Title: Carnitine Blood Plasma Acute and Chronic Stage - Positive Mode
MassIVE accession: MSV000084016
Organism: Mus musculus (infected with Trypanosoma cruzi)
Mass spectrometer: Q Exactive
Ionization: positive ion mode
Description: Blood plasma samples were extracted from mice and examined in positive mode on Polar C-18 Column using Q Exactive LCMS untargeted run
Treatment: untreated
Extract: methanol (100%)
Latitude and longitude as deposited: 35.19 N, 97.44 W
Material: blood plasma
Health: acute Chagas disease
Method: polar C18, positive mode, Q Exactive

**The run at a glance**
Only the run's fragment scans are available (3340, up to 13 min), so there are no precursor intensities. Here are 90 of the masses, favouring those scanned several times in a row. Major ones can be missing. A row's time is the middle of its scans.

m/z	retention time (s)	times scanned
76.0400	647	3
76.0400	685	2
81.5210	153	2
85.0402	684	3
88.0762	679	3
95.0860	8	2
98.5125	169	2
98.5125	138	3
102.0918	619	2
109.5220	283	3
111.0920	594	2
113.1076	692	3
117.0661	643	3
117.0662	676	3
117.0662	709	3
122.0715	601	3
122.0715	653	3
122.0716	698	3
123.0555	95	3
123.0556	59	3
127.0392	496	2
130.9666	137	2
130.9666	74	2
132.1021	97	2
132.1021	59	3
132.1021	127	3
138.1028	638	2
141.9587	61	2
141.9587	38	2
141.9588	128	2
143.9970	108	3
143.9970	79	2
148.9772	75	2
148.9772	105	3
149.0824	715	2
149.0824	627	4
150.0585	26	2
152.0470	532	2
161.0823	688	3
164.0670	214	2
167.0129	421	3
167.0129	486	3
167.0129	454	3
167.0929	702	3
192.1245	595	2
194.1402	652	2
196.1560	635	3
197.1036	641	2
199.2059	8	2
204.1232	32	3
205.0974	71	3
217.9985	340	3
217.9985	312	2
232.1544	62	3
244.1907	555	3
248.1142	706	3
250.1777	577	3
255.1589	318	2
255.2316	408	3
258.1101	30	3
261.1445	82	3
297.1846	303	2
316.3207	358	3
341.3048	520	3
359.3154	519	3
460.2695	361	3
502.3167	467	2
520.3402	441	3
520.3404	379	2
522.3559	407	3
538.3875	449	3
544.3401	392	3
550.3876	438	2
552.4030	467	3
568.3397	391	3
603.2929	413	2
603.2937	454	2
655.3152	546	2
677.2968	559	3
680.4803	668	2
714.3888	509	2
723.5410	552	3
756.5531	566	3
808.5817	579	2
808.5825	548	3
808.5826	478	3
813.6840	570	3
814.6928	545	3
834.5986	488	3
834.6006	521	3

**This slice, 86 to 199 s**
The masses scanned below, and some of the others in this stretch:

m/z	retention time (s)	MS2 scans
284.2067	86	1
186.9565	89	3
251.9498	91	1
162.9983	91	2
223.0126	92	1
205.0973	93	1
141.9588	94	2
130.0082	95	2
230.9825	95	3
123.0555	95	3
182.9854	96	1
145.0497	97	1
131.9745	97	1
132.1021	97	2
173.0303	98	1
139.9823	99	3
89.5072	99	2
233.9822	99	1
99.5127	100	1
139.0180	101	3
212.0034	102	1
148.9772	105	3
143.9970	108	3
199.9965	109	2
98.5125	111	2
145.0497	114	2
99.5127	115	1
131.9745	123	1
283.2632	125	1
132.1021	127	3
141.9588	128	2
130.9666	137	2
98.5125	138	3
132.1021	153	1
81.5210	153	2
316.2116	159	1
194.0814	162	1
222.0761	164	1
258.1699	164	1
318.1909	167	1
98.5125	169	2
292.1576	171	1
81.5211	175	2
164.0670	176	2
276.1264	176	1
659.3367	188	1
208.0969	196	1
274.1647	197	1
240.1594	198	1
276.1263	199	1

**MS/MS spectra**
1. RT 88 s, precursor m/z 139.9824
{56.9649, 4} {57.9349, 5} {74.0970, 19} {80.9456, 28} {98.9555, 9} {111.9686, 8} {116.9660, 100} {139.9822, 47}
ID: Reads as inorganic or metal-containing ion. Confidence 0.80.

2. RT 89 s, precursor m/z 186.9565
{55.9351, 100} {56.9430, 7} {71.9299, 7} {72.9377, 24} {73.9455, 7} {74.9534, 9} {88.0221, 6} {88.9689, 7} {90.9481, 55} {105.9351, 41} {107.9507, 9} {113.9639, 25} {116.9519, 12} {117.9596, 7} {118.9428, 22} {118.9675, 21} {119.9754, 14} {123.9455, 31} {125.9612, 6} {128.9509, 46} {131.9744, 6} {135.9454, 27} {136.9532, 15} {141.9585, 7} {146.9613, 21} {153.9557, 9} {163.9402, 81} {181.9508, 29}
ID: Reads as inorganic or metal-containing ion. Confidence 0.80.

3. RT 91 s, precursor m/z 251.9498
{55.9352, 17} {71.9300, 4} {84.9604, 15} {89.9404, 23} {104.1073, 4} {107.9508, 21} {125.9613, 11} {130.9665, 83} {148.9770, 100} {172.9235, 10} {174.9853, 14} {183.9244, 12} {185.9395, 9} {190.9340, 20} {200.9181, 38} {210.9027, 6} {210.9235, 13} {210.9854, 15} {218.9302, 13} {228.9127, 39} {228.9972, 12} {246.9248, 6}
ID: Reads as inorganic or metal-containing ion. Confidence 0.80.

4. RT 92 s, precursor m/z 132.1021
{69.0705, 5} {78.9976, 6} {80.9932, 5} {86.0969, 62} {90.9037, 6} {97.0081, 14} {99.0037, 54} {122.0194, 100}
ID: The ion is C6H14NO2+. Some main peaks are unassigned, so the spectrum may be mixed.

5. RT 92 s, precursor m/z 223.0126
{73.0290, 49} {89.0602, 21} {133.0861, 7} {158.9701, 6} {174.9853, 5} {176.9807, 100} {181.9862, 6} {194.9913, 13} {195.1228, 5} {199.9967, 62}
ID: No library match. No confident formula. By mass alone: 73.0290 C3H5O2+.

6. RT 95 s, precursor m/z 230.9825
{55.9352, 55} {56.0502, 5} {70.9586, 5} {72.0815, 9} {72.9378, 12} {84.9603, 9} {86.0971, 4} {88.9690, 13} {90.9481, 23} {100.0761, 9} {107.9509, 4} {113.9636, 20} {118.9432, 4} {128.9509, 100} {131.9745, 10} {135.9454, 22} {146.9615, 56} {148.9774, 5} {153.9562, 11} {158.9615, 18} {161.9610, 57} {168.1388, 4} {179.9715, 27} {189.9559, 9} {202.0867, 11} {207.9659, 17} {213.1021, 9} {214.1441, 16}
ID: Reads as inorganic or metal-containing ion. Confidence 0.80.

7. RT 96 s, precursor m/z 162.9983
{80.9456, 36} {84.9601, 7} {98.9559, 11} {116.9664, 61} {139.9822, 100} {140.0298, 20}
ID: Reads as inorganic or metal-containing ion. A better scan would help confirm this. Confidence 0.78.

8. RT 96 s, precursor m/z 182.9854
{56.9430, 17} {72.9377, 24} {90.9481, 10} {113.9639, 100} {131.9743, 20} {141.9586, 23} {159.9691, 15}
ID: Reads as inorganic or metal-containing ion. Confidence 0.80.

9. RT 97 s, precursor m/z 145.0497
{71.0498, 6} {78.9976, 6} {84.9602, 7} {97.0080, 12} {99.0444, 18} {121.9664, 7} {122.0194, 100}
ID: The ion is C6H9O4+. Some main peaks are unassigned, so the spectrum may be mixed.

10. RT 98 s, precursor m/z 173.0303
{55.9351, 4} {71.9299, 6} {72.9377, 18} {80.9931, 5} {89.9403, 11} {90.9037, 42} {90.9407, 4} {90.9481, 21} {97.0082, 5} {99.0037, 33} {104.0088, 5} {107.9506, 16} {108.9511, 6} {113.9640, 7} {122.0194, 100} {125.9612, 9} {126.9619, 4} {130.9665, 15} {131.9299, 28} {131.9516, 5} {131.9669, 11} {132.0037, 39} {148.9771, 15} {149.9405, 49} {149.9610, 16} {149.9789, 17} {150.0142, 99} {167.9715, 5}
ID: Reads as inorganic or metal-containing ion. Confidence 0.80.

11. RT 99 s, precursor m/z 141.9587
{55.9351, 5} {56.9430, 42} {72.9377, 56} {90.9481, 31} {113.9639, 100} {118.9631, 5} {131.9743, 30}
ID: Reads as inorganic or metal-containing ion. Confidence 0.80.

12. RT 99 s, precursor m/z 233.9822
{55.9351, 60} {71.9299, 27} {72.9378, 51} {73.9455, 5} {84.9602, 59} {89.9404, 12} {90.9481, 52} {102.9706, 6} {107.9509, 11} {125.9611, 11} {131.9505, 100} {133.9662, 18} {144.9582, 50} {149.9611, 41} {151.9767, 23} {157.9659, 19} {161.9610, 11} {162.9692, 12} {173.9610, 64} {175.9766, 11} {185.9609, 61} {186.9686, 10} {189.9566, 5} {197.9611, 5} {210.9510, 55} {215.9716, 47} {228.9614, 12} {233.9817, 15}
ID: Reads as inorganic or metal-containing ion. Confidence 0.80.

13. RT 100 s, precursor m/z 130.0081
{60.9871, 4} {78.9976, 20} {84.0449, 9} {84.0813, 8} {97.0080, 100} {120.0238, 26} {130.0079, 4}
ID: Reads as aluminium adduct ion (AlC3H5NO3+). Confidence 0.52.

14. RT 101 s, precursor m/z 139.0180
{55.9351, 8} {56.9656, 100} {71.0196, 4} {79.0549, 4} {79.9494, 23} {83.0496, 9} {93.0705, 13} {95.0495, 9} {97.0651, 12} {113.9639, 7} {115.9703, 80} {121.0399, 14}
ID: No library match. No confident formula.

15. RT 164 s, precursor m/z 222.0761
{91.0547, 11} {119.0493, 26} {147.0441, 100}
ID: The ion is C11H12NO4+. Confidence 1.00.
Peak assignments: 147.0441 C9H7O2+ (loss of C2H5NO2) | 119.0493 C8H7O+ | 91.0547 C7H7+

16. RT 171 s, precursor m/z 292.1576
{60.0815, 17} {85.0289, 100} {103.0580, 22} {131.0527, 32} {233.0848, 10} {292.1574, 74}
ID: C13H26NO4S+; most likely C13H26NO4S as [M]+. No structure assigned. Confidence 0.97. Likely class: Fatty Acyls.
Peak assignments: 292.1574 C13H26NO4S+ precursor | 233.0848 C10H17O4S+ (loss of C3H9N) | 131.0527 C6H11OS+ | 103.0580 C5H11S+ | 85.0289 C4H5O2+ | 60.0815 C3H10N+
Candidates for C13H26NO4S [M]+, with the chance of each: CSCCCCC(=O)OC(CC(=O)O)C[N+](C)(C)C (in silico), p=22% | something else, p=78%

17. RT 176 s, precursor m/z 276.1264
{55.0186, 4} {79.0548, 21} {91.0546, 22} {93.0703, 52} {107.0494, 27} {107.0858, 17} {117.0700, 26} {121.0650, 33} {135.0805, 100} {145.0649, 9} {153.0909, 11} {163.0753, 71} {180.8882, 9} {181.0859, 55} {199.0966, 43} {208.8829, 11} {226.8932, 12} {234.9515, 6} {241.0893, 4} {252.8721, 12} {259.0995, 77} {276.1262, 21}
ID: Ion formula probably C12H22NO4S+. Confidence 0.84.
Peak assignments: 276.1262 C12H22NO4S+ precursor | 259.0995 C12H19O4S+ (loss of NH3) | 241.0893 C12H17O3S+ (loss of H2O + NH3) | 199.0966 C10H15O4+ (loss of C2H7NS) | 181.0859 C10H13O3+ | 163.0753 C10H11O2+ | 153.0909 C9H13O2+ | 145.0649 C10H9O+ | 135.0805 C9H11O+ | 121.0650 C8H9O+ | 117.0700 C9H9+ | 107.0858 C8H11+ | 107.0494 C7H7O+ | 93.0703 C7H9+ | 91.0546 C7H7+ | 79.0548 C6H7+ | 55.0186 C3H3O+

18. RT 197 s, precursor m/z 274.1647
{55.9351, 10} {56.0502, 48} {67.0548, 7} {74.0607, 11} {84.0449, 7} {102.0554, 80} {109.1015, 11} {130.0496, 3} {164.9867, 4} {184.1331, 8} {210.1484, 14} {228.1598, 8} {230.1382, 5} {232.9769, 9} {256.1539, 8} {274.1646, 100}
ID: C13H24NO5+; most likely C13H23NO5 as [M+H]+. No structure assigned. Confidence 0.78.
Peak assignments: 274.1646 C13H24NO5+ precursor | 228.1598 C12H22NO3+ (loss of CH2O2) | 184.1331 C10H18NO2+ (loss of C3H6O3) | 130.0496 C5H8NO3+ | 109.1015 C8H13+ | 102.0554 C4H8NO2+ | 84.0449 C4H6NO+ | 74.0607 C3H8NO+ | 67.0548 C5H7+ | 56.0502 C3H6N+

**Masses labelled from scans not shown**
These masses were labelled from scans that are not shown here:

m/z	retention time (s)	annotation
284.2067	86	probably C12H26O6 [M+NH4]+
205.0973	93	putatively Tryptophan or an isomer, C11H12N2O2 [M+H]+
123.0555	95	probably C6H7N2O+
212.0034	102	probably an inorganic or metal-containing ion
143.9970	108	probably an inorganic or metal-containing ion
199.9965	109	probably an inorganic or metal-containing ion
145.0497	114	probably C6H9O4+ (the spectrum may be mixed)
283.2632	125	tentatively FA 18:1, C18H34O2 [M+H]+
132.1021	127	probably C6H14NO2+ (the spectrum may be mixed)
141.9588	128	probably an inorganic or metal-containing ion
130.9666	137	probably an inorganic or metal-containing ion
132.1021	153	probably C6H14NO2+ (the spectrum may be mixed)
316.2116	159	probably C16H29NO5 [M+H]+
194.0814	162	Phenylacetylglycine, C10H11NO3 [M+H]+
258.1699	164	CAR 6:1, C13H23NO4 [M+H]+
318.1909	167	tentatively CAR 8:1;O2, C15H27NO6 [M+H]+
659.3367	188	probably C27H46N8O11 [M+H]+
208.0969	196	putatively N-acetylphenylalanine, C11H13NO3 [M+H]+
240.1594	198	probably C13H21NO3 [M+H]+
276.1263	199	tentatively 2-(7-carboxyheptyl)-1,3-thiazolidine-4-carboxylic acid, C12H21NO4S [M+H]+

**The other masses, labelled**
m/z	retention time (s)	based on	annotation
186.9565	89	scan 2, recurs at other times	probably an inorganic or metal-containing ion (perhaps background, or a peak's tail)
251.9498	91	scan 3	probably an inorganic or metal-containing ion
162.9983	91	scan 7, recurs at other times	probably an inorganic or metal-containing ion (perhaps background, or a peak's tail)
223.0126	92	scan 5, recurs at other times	not assigned (perhaps background, or a peak's tail)
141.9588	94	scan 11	probably an inorganic or metal-containing ion
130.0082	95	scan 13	probably an aluminium adduct ion
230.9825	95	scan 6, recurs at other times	probably an inorganic or metal-containing ion (perhaps background, or a peak's tail)
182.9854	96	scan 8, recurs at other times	probably an inorganic or metal-containing ion (perhaps background, or a peak's tail)
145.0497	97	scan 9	probably C6H9O4+ (the spectrum may be mixed)
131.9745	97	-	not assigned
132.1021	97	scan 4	probably C6H14NO2+ (the spectrum may be mixed)
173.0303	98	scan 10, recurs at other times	probably an inorganic or metal-containing ion (perhaps background, or a peak's tail)
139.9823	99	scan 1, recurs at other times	probably an inorganic or metal-containing ion (perhaps background, or a peak's tail)
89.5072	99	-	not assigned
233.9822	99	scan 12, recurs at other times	probably an inorganic or metal-containing ion (perhaps background, or a peak's tail)
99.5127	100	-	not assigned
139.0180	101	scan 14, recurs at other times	not assigned (perhaps background, or a peak's tail)
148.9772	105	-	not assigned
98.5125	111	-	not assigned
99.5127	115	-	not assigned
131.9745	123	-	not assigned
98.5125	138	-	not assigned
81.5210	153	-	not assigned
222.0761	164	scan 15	C11H12NO4+
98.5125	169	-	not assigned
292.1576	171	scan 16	probably C13H26NO4S [M]+
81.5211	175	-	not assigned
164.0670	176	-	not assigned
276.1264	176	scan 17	tentatively C12H22NO4S+
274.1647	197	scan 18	probably C13H23NO5 [M+H]+